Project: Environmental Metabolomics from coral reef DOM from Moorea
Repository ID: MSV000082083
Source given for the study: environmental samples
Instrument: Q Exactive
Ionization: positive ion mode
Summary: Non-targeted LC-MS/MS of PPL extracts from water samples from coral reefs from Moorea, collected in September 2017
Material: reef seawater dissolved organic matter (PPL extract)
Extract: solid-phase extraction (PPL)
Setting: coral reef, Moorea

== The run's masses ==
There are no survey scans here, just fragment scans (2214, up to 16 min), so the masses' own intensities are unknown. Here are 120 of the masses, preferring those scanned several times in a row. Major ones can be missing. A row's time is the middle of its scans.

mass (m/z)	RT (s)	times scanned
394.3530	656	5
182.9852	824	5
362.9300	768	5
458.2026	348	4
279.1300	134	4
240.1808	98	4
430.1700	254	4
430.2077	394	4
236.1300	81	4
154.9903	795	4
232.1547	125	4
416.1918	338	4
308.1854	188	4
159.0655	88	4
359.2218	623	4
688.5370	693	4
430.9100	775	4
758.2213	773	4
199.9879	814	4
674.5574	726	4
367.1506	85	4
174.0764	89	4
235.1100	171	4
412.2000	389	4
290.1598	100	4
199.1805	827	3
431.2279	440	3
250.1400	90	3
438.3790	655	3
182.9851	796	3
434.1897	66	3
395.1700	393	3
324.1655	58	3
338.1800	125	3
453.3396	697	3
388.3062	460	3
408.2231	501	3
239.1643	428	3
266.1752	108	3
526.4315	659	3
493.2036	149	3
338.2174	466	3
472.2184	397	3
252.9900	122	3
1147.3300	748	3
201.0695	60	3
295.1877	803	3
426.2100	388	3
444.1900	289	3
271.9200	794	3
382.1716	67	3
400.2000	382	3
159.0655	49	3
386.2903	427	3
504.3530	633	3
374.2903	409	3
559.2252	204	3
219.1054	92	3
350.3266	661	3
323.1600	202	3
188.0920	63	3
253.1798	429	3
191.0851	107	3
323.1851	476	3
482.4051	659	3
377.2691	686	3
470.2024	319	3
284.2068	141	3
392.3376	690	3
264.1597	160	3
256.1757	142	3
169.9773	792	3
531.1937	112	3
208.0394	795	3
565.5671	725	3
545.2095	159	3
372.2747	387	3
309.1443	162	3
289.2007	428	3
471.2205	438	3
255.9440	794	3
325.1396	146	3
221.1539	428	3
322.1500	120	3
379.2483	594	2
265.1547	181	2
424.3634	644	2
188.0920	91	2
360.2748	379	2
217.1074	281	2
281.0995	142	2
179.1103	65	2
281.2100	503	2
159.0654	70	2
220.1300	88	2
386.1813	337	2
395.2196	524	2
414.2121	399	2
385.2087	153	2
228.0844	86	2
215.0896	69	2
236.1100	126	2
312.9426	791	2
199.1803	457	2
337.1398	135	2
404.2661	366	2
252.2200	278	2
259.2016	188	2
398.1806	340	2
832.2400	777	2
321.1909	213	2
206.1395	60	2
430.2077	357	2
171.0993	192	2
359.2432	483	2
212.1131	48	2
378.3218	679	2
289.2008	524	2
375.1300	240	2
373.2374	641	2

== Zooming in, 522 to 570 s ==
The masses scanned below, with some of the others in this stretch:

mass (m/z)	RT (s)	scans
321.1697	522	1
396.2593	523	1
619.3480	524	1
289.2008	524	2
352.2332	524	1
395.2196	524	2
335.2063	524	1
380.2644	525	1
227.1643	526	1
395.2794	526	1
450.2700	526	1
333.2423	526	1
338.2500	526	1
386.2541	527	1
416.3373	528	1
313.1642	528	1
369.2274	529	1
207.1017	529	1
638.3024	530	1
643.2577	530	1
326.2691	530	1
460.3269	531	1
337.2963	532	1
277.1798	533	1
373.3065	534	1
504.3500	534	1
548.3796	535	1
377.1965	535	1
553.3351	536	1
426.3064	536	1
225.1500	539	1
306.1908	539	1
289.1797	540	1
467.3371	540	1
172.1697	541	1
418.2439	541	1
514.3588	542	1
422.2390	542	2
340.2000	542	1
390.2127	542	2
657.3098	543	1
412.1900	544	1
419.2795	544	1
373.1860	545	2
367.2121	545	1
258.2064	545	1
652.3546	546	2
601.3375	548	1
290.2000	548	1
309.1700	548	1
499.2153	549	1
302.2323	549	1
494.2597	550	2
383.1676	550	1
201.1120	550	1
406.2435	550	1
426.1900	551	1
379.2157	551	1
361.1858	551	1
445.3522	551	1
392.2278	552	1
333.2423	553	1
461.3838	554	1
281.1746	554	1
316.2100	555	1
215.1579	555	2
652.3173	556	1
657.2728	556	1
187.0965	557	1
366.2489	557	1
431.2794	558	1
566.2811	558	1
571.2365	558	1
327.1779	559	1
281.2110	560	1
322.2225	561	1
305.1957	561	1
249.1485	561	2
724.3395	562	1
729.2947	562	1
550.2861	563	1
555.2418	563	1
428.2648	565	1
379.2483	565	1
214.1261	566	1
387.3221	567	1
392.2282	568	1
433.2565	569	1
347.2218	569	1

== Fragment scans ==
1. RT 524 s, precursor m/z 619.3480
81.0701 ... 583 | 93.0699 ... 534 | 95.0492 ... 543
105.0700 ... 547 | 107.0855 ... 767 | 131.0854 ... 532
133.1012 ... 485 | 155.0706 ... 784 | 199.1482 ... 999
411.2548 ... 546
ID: Composition C34H51O10+; not identified further. Confidence 0.98.
Assigned peaks:
- 81.0701 C6H9+
- 93.0699 C7H9+
- 95.0492 C6H7O+
- 105.0700 C8H9+
- 107.0855 C8H11+
- 131.0854 C10H11+
- 133.1012 C10H13+
- 155.0706 C8H11O3+
- 199.1482 C15H19+

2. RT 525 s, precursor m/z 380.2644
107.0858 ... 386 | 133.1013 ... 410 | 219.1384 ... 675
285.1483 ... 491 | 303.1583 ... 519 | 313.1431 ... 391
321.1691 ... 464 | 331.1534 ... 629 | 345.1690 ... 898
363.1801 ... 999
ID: Best ion formula, uncertain: C18H38NO7+. Some main peaks are unassigned, so the spectrum may be mixed.

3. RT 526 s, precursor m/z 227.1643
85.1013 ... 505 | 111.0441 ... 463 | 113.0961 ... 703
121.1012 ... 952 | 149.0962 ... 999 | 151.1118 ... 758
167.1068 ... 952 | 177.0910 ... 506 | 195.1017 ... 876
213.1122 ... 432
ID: C13H23O3+; most likely C13H22O3 as [M+H]+. No structure assigned. Confidence 0.77.
Assigned peaks:
- 85.1013 C6H13+
- 111.0441 C6H7O2+
- 113.0961 C7H13O+
- 121.1012 C9H13+
- 149.0962 C10H13O+
- 151.1118 C10H15O+
- 167.1068 C10H15O2+

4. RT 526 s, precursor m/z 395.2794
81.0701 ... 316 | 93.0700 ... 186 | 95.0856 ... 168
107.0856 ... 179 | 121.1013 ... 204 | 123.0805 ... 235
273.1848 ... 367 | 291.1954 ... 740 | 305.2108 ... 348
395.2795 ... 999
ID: Composition C23H39O5+; not identified further. Confidence 0.95.
Assigned peaks:
- 81.0701 C6H9+
- 93.0700 C7H9+
- 95.0856 C7H11+
- 107.0856 C8H11+
- 121.1013 C9H13+
- 123.0805 C8H11O+
- 291.1954 C18H27O3+
- 305.2108 C19H29O3+
- 395.2795 C23H39O5+ (precursor)

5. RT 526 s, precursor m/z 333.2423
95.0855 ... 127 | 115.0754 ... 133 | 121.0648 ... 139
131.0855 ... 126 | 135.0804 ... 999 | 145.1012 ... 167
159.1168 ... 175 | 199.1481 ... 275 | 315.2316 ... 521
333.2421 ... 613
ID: Level 3: related to the [M+H]+ ion of 5-(1,2,4a,5-tetramethyl-7-oxo-3,4,8,8a-tetrahydro-2H-naphthalen-1-yl)-3-methylpentanoic acid, CC1=CC(=O)CC2C1(C)CCC(C)C2(C)CCC(C)CC(=O)O, with +C (+12.0000 Da). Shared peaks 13, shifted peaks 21. That gives C21H32O3 ([M+H]+). Treat the relationship as a lead only.
Assigned peaks:
- 95.0855 C7H11+
- 121.0648 C8H9O+
- 131.0855 C10H11+
- 135.0804 C9H11O+
- 145.1012 C11H13+
- 159.1168 C12H15+
- 199.1481 C15H19+
- 315.2316 C21H31O2+
- 333.2421 C21H33O3+ (precursor)

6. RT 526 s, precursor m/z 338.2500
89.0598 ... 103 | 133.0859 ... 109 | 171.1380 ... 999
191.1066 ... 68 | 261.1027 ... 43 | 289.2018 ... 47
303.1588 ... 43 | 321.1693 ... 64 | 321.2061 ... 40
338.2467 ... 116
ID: By mass alone: 133.0859 C6H13O3+, 89.0598 C4H9O2+.

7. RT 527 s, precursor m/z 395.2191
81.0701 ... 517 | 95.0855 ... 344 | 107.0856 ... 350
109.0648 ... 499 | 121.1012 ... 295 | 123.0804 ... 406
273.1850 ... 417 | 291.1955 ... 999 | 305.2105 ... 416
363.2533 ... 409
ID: Tentative formulas, best first: C18H36O7P+, score 0.40. By mass alone: 123.0804 C8H11O+, 121.1012 C9H13+, 109.0648 C7H9O+, 107.0856 C8H11+, 95.0855 C7H11+, 81.0701 C6H9+.

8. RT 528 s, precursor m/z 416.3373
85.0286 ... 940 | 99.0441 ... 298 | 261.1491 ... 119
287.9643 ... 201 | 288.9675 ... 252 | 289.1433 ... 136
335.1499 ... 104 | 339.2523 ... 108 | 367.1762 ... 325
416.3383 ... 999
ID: Composition C23H46NO5+; not identified further. Confidence 0.91.
Assigned peaks:
- 85.0286 C4H5O2+
- 99.0441 C5H7O2+
- 339.2523 C20H35O4+
- 416.3383 C23H46NO5+ (precursor)

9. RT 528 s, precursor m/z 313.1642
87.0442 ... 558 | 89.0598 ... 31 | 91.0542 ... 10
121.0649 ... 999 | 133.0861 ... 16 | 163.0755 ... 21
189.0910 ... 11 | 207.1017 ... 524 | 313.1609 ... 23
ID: C16H25O6+; most likely C16H24O6 as [M+H]+. No structure assigned. Confidence 0.85.
Assigned peaks:
- 87.0442 C4H7O2+
- 121.0649 C8H9O+
- 207.1017 C12H15O3+
Candidates for C16H24O6 [M+H]+, with the chance of each:
- COc1ccc(CCC(=O)OCCOCCOCCO)cc1 (in silico): 0.16
- not listed: 0.84

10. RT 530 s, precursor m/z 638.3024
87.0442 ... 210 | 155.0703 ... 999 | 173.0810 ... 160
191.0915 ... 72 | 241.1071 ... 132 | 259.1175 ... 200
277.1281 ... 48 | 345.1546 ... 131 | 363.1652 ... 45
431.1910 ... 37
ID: Likely CC(O)CC(=O)OC(C)CC(=O)OC(C)CC(=O)OC(C)CC(=O)OC(C)CC(=O)OC(C)CC(=O)OC(C)CC(=O)O (C28H44O15, [M+NH4]+). Confidence 0.75.
Assigned peaks:
- 87.0442 C4H7O2+
- 155.0703 C8H11O3+
- 173.0810 C8H13O4+
- 191.0915 C8H15O5+
- 241.1071 C12H17O5+
- 259.1175 C12H19O6+
- 277.1281 C12H21O7+
- 345.1546 C16H25O8+
- 363.1652 C16H27O9+
Candidates for C28H44O15 [M+NH4]+, with the chance of each:
- CC(O)CC(=O)OC(C)CC(=O)OC(C)CC(=O)OC(C)CC(=O)OC(C)CC(=O)OC(C)CC(=O)OC(C)CC(=O)O: 0.75
- not listed: 0.25

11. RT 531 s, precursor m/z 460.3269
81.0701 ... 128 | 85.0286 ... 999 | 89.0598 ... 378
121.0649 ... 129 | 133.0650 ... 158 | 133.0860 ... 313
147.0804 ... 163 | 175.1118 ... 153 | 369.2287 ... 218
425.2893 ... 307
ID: C24H46NO7+; most likely C24H42O7 as [M+NH4]+. No structure assigned. Confidence 0.95.
Assigned peaks:
- 81.0701 C6H9+
- 85.0286 C4H5O2+
- 121.0649 C8H9O+
- 133.0650 C9H9O+
- 147.0804 C10H11O+
- 175.1118 C12H15O+
- 425.2893 C24H41O6+

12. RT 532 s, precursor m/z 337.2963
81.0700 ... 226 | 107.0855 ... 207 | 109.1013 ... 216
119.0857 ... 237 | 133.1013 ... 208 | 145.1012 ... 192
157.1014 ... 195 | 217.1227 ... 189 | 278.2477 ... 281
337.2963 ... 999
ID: C19H37N4O+ fits the precursor's mass; [M+H]+ of C19H36N4O. Structure not assigned.
Assigned peaks:
- 81.0700 C6H9+
- 107.0855 C8H11+
- 109.1013 C8H13+
- 119.0857 C9H11+
- 133.1013 C10H13+
- 145.1012 C11H13+
- 157.1014 C12H13+
- 278.2477 C18H32NO+
- 337.2963 C19H37N4O+ (precursor)

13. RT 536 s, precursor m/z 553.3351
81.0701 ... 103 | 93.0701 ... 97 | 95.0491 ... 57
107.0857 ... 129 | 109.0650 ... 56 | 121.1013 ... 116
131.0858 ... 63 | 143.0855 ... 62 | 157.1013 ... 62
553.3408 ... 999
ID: By mass alone: 157.1013 C12H13+, 143.0855 C11H11+, 131.0858 C10H11+, 121.1013 C9H13+, 109.0650 C7H9O+, 107.0857 C8H11+, 95.0491 C6H7O+, 93.0701 C7H9+, 81.0701 C6H9+.

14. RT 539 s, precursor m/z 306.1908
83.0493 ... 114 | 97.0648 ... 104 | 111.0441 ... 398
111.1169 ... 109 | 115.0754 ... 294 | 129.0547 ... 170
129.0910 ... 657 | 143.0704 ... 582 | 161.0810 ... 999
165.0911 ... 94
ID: C14H28NO6+; most likely C14H24O6 as [M+NH4]+. No structure assigned. Confidence 0.96.
Assigned peaks:
- 83.0493 C5H7O+
- 97.0648 C6H9O+
- 111.0441 C6H7O2+
- 111.1169 C8H15+
- 115.0754 C6H11O2+
- 129.0547 C6H9O3+
- 129.0910 C7H13O2+
- 143.0704 C7H11O3+
- 161.0810 C7H13O4+
- 165.0911 C10H13O2+
Candidates for C14H24O6 [M+NH4]+, with the chance of each:
- 6-O-(6-methoxy-6-oxohexyl) 1-O-methyl hexanedioate, COC(=O)CCCCCOC(=O)CCCCC(=O)OC: 0.12
- not listed: 0.88

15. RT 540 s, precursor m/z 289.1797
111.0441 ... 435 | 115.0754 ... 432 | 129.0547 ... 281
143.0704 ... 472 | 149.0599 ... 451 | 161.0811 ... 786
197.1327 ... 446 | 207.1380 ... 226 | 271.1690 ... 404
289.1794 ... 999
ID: Composition C18H25O3+; not identified further. Confidence 0.99.
Assigned peaks:
- 111.0441 C6H7O2+
- 115.0754 C6H11O2+
- 129.0547 C6H9O3+
- 143.0704 C7H11O3+
- 149.0599 C9H9O2+
- 197.1327 C15H17+
- 207.1380 C13H19O2+
- 271.1690 C18H23O2+
- 289.1794 C18H25O3+ (precursor)

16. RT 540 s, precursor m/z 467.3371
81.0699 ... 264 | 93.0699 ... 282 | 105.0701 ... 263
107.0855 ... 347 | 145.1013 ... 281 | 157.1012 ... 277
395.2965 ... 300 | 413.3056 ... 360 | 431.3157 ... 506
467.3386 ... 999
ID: Level 4: C27H47O6+.
Assigned peaks:
- 81.0699 C6H9+
- 93.0699 C7H9+
- 105.0701 C8H9+
- 107.0855 C8H11+
- 145.1013 C11H13+
- 157.1012 C12H13+
- 413.3056 C27H41O3+
- 431.3157 C27H43O4+
- 467.3386 C27H47O6+ (precursor)

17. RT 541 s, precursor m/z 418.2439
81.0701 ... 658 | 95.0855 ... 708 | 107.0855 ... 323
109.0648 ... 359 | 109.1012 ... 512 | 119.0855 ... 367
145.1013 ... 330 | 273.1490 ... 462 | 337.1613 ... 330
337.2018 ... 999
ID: Best ion formula, uncertain: C20H36NO8+. Confidence 0.54.
Assigned peaks:
- 81.0701 C6H9+
- 95.0855 C7H11+
- 107.0855 C8H11+
- 109.0648 C7H9O+
- 109.1012 C8H13+
- 119.0855 C9H11+
- 145.1013 C11H13+
- 273.1490 C17H21O3+
- 337.2018 C19H29O5+

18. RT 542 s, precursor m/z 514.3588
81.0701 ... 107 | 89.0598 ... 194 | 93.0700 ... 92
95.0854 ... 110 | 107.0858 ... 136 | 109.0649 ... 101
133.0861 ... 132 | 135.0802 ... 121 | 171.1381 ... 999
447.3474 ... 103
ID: C24H52NO10+; most likely C24H48O10 as [M+NH4]+. No structure assigned. This scan alone may not settle the call. Confidence 0.92.
Assigned peaks:
- 81.0701 C6H9+
- 89.0598 C4H9O2+
- 93.0700 C7H9+
- 95.0854 C7H11+
- 107.0858 C8H11+
- 109.0649 C7H9O+
- 133.0861 C6H13O3+
- 135.0802 C9H11O+
- 171.1381 C10H19O2+

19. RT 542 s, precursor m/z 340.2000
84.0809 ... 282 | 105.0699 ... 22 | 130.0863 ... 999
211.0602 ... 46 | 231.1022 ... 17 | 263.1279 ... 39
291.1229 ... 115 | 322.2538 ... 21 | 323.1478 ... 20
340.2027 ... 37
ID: By mass alone: 130.0863 C6H12NO2+, 84.0809 C5H10N+. Possible markers: 84.0809 (lysine or pipecolate immonium).

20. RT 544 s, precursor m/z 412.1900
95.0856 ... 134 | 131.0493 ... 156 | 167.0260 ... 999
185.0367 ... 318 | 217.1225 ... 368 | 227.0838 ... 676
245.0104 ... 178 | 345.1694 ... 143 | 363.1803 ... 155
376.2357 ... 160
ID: C21H31ClNO5+; most likely C21H27ClO5 as [M+NH4]+. No structure assigned. Confidence 0.75.
Assigned peaks:
- 95.0856 C7H11+
- 131.0493 C9H7O+
- 167.0260 C9H8ClO+
- 185.0367 C9H10ClO2+
- 217.1225 C14H17O2+
- 227.0838 C12H16ClO2+
- 345.1694 C17H28ClNO4+•

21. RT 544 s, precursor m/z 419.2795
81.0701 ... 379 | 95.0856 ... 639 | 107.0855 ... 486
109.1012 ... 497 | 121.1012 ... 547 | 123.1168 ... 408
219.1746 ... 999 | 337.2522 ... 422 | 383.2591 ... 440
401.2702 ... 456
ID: C25H39O5+; most likely C25H38O5 as [M+H]+. No structure assigned. Confidence 0.85.
Assigned peaks:
- 81.0701 C6H9+
- 95.0856 C7H11+
- 107.0855 C8H11+
- 109.1012 C8H13+
- 121.1012 C9H13+
- 123.1168 C9H15+
- 219.1746 C15H23O+
- 337.2522 C24H33O+
- 383.2591 C25H35O3+
- 401.2702 C25H37O4+

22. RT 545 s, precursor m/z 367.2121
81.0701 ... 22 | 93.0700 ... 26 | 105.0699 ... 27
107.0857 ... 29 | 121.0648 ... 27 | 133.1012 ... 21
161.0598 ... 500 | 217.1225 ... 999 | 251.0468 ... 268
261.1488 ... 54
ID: C20H31O6+; most likely C20H30O6 as [M+H]+. No structure assigned. Confidence 0.73.
Assigned peaks:
- 161.0598 C10H9O2+
- 217.1225 C14H17O2+
- 261.1488 C16H21O3+

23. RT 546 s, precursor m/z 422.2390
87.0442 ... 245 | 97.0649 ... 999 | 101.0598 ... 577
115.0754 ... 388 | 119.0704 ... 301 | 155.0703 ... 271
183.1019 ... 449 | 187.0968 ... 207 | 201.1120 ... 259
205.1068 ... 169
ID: C19H36NO9+; most likely C19H32O9 as [M+NH4]+. No structure assigned. This scan alone may not settle the call. Confidence 0.87.
Assigned peaks:
- 87.0442 C4H7O2+
- 97.0649 C6H9O+
- 101.0598 C5H9O2+
- 115.0754 C6H11O2+
- 119.0704 C5H11O3+
- 155.0703 C8H11O3+
- 183.1019 C10H15O3+
- 187.0968 C9H15O4+
- 201.1120 C10H17O4+
- 205.1068 C9H17O5+

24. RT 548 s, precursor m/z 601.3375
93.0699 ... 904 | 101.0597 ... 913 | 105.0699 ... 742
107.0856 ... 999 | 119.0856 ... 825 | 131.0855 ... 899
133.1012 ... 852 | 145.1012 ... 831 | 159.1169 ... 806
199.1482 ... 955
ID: Best ion formula, uncertain: C34H49O9+. Confidence 0.81.
Assigned peaks:
- 93.0699 C7H9+
- 101.0597 C5H9O2+
- 105.0699 C8H9+
- 107.0856 C8H11+
- 119.0856 C9H11+
- 131.0855 C10H11+
- 133.1012 C10H13+
- 145.1012 C11H13+
- 159.1169 C12H15+
- 199.1482 C15H19+

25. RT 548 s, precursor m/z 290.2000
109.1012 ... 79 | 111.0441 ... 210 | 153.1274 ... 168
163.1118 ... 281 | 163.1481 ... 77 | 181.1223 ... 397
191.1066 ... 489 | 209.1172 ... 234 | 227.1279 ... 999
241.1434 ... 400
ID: By mass alone: 153.1274 C10H17O+, 109.1012 C8H13+.

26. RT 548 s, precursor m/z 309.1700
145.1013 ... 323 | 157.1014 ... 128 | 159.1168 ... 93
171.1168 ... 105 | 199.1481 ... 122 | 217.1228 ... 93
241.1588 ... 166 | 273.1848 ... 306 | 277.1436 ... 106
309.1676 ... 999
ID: Losses from the precursor: CH4O to 277.1436. By mass alone: 171.1168 C13H15+, 159.1168 C12H15+, 157.1014 C12H13+, 145.1013 C11H13+.

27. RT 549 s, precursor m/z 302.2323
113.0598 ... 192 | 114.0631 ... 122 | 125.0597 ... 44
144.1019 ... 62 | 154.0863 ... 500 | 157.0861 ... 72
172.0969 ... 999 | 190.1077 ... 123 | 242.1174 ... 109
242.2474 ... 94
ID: C16H32NO4+; most likely C16H31NO4 as [M+H]+. No structure assigned. Confidence 0.82.
Assigned peaks:
- 113.0598 C6H9O2+
- 125.0597 C7H9O2+
- 144.1019 C7H14NO2+
- 154.0863 C8H12NO2+
- 157.0861 C8H13O3+
- 172.0969 C8H14NO3+
- 190.1077 C8H16NO4+

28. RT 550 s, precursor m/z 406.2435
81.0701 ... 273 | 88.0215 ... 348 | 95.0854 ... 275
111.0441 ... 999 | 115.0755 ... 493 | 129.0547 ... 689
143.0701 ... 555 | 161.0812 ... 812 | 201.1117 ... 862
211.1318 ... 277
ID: C19H36NO8+; most likely C19H32O8 as [M+NH4]+. No structure assigned. Confidence 0.99.
Assigned peaks:
- 81.0701 C6H9+
- 95.0854 C7H11+
- 111.0441 C6H7O2+
- 115.0755 C6H11O2+
- 129.0547 C6H9O3+
- 143.0701 C7H11O3+
- 161.0812 C7H13O4+
- 201.1117 C10H17O4+

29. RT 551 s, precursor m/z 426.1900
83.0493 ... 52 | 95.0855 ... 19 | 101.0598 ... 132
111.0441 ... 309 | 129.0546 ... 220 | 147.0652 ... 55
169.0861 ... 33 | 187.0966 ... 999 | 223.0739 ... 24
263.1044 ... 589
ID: C18H33ClNO8+; most likely C18H29ClO8 as [M+NH4]+. No structure assigned. Another ion of the same compound would help confirm this. Confidence 0.71.
Assigned peaks:
- 83.0493 C5H7O+
- 101.0598 C5H9O2+
- 111.0441 C6H7O2+
- 129.0546 C6H9O3+
- 147.0652 C6H11O4+
- 187.0966 C9H15O4+
- 263.1044 C12H20ClO4+

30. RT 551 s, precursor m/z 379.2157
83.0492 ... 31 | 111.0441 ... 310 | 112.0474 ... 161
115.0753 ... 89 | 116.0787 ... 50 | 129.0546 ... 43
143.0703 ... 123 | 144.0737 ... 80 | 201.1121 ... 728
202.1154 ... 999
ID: By mass alone: 143.0703 C7H11O3+, 115.0753 C6H11O2+, 111.0441 C6H7O2+.

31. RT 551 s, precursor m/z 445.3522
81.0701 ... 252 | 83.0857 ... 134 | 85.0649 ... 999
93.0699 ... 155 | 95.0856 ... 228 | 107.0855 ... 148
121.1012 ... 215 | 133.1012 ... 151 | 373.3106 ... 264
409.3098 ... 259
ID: Tentative formulas, best first: C25H49O6+, score 0.76. The first would be C25H48O6 as [M+H]+. If C25H49O6+: fragments: 373.3106 C25H41O2+, 133.1012 C10H13+, 121.1012 C9H13+, 107.0855 C8H11+, 95.0856 C7H11+, 93.0699 C7H9+, 85.0649 C5H9O+, 83.0857 C6H11+, 81.0701 C6H9+.

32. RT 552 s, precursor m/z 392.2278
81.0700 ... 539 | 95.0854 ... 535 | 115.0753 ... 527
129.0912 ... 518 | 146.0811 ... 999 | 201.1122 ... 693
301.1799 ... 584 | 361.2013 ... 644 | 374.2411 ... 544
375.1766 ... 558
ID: Best ion formula, uncertain: C18H34NO8+. Confidence 0.75.
Assigned peaks:
- 81.0700 C6H9+
- 95.0854 C7H11+
- 115.0753 C6H11O2+
- 129.0912 C7H13O2+
- 201.1122 C10H17O4+

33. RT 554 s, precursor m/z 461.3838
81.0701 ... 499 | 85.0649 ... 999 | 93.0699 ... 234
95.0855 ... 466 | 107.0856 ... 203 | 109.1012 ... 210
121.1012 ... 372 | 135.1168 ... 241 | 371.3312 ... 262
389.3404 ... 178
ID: C26H53O6+; most likely C26H52O6 as [M+H]+. No structure assigned. Confidence 0.86.
Assigned peaks:
- 81.0701 C6H9+
- 85.0649 C5H9O+
- 93.0699 C7H9+
- 95.0855 C7H11+
- 107.0856 C8H11+
- 109.1012 C8H13+
- 121.1012 C9H13+
- 135.1168 C10H15+
- 371.3312 C26H43O+
Candidates for C26H52O6 [M+H]+, with the chance of each:
- 2,16,17,21-tetrahydroxyhexacosanoic acid, CCCCCC(O)CCCC(O)C(O)CCCCCCCCCCCCCC(O)C(=O)O: 0.10
- [1,2,2,3,3-pentakis(hydroxymethyl)cycloicosyl]methanol, OCC1(CO)CCCCCCCCCCCCCCCCCC(CO)(CO)C1(CO)CO: 0.03
- not listed: 0.87

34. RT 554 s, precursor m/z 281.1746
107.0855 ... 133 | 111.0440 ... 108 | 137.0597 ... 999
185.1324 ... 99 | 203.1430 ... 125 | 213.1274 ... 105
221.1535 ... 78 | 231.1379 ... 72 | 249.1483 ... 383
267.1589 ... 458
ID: C16H25O4+; most likely C16H24O4 as [M+H]+. No structure assigned. Confidence 0.86.
Assigned peaks:
- 107.0855 C8H11+
- 111.0440 C6H7O2+
- 137.0597 C8H9O2+
- 185.1324 C14H17+
- 203.1430 C14H19O+
- 213.1274 C15H17O+
- 221.1535 C14H21O2+
- 231.1379 C15H19O2+
- 249.1483 C15H21O3+
- 267.1589 C15H23O4+

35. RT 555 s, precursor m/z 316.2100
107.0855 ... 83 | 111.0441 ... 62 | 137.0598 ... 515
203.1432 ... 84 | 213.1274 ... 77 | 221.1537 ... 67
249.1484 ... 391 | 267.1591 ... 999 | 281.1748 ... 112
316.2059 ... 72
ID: By mass alone: 111.0441 C6H7O2+, 107.0855 C8H11+.

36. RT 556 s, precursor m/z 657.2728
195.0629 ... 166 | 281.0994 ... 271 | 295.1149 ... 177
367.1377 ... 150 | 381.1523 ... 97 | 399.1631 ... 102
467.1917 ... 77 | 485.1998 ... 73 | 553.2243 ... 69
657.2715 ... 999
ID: C29H46NaO15+; most likely C29H46O15 as [M+Na]+. No structure assigned. Confidence 0.98. Likely class: Carboxylic acids and derivatives.
Assigned peaks:
- 195.0629 C8H12NaO4+
- 281.0994 C12H18NaO6+
- 295.1149 C13H20NaO6+
- 367.1377 C16H24NaO8+
- 381.1523 C17H26NaO8+
- 399.1631 C17H28NaO9+
- 467.1917 C23H31O10+
- 485.1998 C21H34NaO11+
- 553.2243 C25H38NaO12+
- 657.2715 C29H46NaO15+ (precursor)

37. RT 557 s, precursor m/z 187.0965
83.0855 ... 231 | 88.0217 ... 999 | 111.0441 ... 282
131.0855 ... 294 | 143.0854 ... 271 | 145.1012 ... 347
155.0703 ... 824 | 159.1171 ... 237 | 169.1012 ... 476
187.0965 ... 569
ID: Composition C9H15O4+; not identified further.

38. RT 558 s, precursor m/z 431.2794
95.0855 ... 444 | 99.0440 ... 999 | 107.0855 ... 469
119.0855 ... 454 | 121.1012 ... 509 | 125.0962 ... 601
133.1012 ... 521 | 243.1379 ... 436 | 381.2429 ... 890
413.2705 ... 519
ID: Composition C26H39O5+; not identified further. Confidence 1.00.
Assigned peaks:
- 95.0855 C7H11+
- 99.0440 C5H7O2+
- 107.0855 C8H11+
- 119.0855 C9H11+
- 121.1012 C9H13+
- 125.0962 C8H13O+
- 133.1012 C10H13+
- 243.1379 C16H19O2+
- 381.2429 C25H33O3+

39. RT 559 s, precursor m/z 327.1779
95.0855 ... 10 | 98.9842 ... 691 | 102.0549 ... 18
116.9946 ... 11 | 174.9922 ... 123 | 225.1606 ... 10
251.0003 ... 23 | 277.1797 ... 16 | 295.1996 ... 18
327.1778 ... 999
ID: [M+Na]+ of C15H28O6; a weak lead is 6-oxo-6-[2-(2-pentoxyethoxy)ethoxy]hexanoic acid, CCCCCOCCOCCOC(=O)CCCCC(=O)O or something close to it. Another ion of the same compound would help confirm this. Confidence 0.52.

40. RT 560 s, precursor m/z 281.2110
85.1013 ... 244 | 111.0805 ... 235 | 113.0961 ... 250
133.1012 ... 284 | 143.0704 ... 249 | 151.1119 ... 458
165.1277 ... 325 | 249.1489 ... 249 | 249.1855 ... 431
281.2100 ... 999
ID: C17H29O3+; most likely C17H28O3 as [M+H]+. No structure assigned. Confidence 0.87.
Assigned peaks:
- 85.1013 C6H13+
- 111.0805 C7H11O+
- 113.0961 C7H13O+
- 133.1012 C10H13+
- 143.0704 C7H11O3+
- 151.1119 C10H15O+
- 165.1277 C11H17O+
- 249.1855 C16H25O2+
- 281.2100 C17H29O3+ (precursor)

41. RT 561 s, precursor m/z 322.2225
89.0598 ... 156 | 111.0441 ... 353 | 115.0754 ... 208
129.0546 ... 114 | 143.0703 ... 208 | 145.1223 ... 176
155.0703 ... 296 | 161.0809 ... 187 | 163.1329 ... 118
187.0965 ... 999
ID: Comes out with scan 39, and together they fit one molecule, C15H28O6, as [M+Na]+ there and [M+NH4]+ here. So this ion is probably C15H32NO6+.
Assigned peaks:
- 89.0598 C4H9O2+
- 111.0441 C6H7O2+
- 115.0754 C6H11O2+
- 129.0546 C6H9O3+
- 143.0703 C7H11O3+
- 145.1223 C8H17O2+
- 155.0703 C8H11O3+
- 161.0809 C7H13O4+
- 163.1329 C8H19O3+

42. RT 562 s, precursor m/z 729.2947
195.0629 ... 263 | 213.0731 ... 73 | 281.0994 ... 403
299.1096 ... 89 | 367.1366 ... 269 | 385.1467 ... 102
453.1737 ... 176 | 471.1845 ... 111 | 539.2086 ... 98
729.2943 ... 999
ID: C32H50NaO17+; most likely C32H50O17 as [M+Na]+. No structure assigned. Confidence 0.98.
Assigned peaks:
- 195.0629 C8H12NaO4+
- 213.0731 C8H14NaO5+
- 281.0994 C12H18NaO6+
- 299.1096 C12H20NaO7+
- 367.1366 C16H24NaO8+
- 385.1467 C16H26NaO9+
- 453.1737 C20H30NaO10+
- 471.1845 C20H32NaO11+
- 729.2943 C32H50NaO17+ (precursor)
Candidates for C32H50O17 [M+Na]+, with the chance of each:
- CC(O)CC(=O)OC(C)CC(=O)OC(C)CC(=O)OC(C)CC(=O)OC(C)CC(=O)OC(C)CC(=O)OC(C)CC(=O)OC(C)CC(=O)O (in silico): 0.23
- not listed: 0.77

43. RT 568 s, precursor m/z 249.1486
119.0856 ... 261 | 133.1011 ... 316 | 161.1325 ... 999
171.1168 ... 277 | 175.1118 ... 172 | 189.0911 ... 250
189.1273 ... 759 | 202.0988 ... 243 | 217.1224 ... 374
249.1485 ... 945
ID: Composition C15H21O3+; not identified further. Confidence 1.00.
Assigned peaks:
- 119.0856 C9H11+
- 133.1011 C10H13+
- 161.1325 C12H17+
- 171.1168 C13H15+
- 175.1118 C12H15O+
- 189.0911 C12H13O2+
- 189.1273 C13H17O+
- 202.0988 C13H14O2+•
- 217.1224 C14H17O2+
- 249.1485 C15H21O3+ (precursor)

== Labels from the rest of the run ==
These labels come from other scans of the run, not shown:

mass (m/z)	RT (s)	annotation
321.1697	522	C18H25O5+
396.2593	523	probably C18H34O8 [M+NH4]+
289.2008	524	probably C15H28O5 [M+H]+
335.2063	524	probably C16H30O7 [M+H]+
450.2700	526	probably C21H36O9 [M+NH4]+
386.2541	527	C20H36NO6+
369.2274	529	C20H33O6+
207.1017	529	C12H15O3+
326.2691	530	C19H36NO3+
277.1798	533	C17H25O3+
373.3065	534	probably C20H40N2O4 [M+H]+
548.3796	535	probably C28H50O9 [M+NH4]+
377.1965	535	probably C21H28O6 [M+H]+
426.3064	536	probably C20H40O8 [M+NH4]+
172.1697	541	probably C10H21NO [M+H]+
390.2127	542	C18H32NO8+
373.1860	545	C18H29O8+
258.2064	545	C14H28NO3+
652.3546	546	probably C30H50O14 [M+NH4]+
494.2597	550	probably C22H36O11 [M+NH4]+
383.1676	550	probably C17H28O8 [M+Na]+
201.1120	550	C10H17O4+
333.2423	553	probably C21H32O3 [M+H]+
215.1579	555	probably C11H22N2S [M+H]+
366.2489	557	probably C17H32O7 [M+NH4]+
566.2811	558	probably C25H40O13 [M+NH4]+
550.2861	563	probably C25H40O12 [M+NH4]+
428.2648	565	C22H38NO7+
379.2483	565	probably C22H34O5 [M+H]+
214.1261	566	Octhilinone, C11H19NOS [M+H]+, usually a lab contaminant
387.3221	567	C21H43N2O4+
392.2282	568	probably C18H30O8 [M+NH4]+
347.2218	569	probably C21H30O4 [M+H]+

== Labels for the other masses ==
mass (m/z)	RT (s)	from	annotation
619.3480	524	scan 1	C34H51O10+
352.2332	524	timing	probably [M+NH4]+ of the molecule that gives 335.2063 (C16H30O7)
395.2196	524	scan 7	unknown
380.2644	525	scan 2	tentatively C18H38NO7+ (the spectrum may be mixed)
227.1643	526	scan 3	probably C13H22O3 [M+H]+
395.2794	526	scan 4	C23H39O5+
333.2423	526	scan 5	probably C21H32O3 [M+H]+
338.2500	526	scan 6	unknown
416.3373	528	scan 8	C23H46NO5+
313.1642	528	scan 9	probably C16H24O6 [M+H]+
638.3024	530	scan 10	likely CC(O)CC(=O)OC(C)CC(=O)OC(C)CC(=O)OC(C)CC(=O)OC(C)CC(=O)OC(C)CC(=O)OC(C)CC(=O)O, C28H44O15 [M+NH4]+, usually a lab contaminant
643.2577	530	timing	probably [M+Na]+ of the molecule that gives 638.3024 (C28H44O15), usually a lab contaminant
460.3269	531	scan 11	probably C24H42O7 [M+NH4]+
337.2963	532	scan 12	probably C19H36N4O [M+H]+
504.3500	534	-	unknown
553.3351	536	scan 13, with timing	probably [M+Na]+ of the molecule that gives 548.3796 (C28H50O9)
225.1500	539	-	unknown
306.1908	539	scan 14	probably C14H24O6 [M+NH4]+
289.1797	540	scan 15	C18H25O3+
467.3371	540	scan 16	C27H47O6+
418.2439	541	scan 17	tentatively C20H36NO8+
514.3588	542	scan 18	probably C24H48O10 [M+NH4]+
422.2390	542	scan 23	probably C19H32O9 [M+NH4]+
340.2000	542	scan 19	unknown
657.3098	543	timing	probably [M+Na]+ of the molecule that gives 652.3546 (C30H50O14)
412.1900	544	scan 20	probably C21H27ClO5 [M+NH4]+
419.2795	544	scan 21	probably C25H38O5 [M+H]+
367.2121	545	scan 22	probably C20H30O6 [M+H]+
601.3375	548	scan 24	tentatively C34H49O9+
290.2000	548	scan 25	unknown
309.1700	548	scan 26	unknown
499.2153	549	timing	probably [M+Na]+ of the molecule that gives 494.2597 (C22H36O11)
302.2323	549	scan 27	probably C16H31NO4 [M+H]+
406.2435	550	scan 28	probably C19H32O8 [M+NH4]+
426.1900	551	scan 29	probably C18H29ClO8 [M+NH4]+
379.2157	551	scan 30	unknown
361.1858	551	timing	probably [M+H]+ of the molecule that gives 383.1676 (C17H28O8)
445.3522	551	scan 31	unknown
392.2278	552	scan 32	tentatively C18H34NO8+
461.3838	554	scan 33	probably C26H52O6 [M+H]+
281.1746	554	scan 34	probably C16H24O4 [M+H]+
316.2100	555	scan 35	unknown
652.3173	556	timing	probably [M+NH4]+ of the molecule that gives 657.2728 (C29H46O15)
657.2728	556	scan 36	probably C29H46O15 [M+Na]+
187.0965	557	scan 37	probably C9H15O4+
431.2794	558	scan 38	C26H39O5+
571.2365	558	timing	probably [M+Na]+ of the molecule that gives 566.2811 (C25H40O13)
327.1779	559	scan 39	tentatively 6-oxo-6-[2-(2-pentoxyethoxy)ethoxy]hexanoic acid or an isomer, C15H28O6 [M+Na]+, usually a lab contaminant
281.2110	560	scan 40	probably C17H28O3 [M+H]+
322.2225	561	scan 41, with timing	probably [M+NH4]+ of the molecule that gives 327.1779 (C15H28O6), usually a lab contaminant
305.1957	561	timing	probably [M+H]+ of the molecule that gives 327.1779 (C15H28O6), usually a lab contaminant
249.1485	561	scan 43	C15H21O3+
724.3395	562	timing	probably [M+NH4]+ of the molecule that gives 729.2947 (C32H50O17)
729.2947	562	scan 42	probably C32H50O17 [M+Na]+
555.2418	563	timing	probably [M+Na]+ of the molecule that gives 550.2861 (C25H40O12)
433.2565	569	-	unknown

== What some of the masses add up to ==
- At 524 s, 2 masses probably come from one molecule, C16H30O7: 335.2063 [M+H]+ and 352.2332 [M+NH4]+.
- At 530 s, 2 masses probably come from one molecule, likely CC(O)CC(=O)OC(C)CC(=O)OC(C)CC(=O)OC(C)CC(=O)OC(C)CC(=O)OC(C)CC(=O)OC(C)CC(=O)O (C28H44O15), usually a lab contaminant: 638.3024 [M+NH4]+ and 643.2577 [M+Na]+.
- At 535 s, 2 masses probably come from one molecule, C28H50O9: 548.3796 [M+NH4]+ and 553.3351 [M+Na]+.
- At 546 s, 2 masses probably come from one molecule, C30H50O14: 652.3546 [M+NH4]+ and 657.3098 [M+Na]+.
- At 550 s, 2 masses probably come from one molecule, C22H36O11: 494.2597 [M+NH4]+ and 499.2153 [M+Na]+.
- At 550 s, 2 masses probably come from one molecule, C17H28O8: 383.1676 [M+Na]+ and 361.1858 [M+H]+.
- At 556 s, 2 masses probably come from one molecule, C29H46O15: 657.2728 [M+Na]+ and 652.3173 [M+NH4]+.
- At 558 s, 2 masses probably come from one molecule, C25H40O13: 566.2811 [M+NH4]+ and 571.2365 [M+Na]+.
- At 559 s, 3 masses probably come from one molecule, tentatively 6-oxo-6-[2-(2-pentoxyethoxy)ethoxy]hexanoic acid or an isomer (C15H28O6), usually a lab contaminant: 327.1779 [M+Na]+, 305.1957 [M+H]+ and 322.2225 [M+NH4]+.
- At 562 s, 2 masses probably come from one molecule, C32H50O17: 729.2947 [M+Na]+ and 724.3395 [M+NH4]+.
- At 563 s, 2 masses probably come from one molecule, C25H40O12: 550.2861 [M+NH4]+ and 555.2418 [M+Na]+.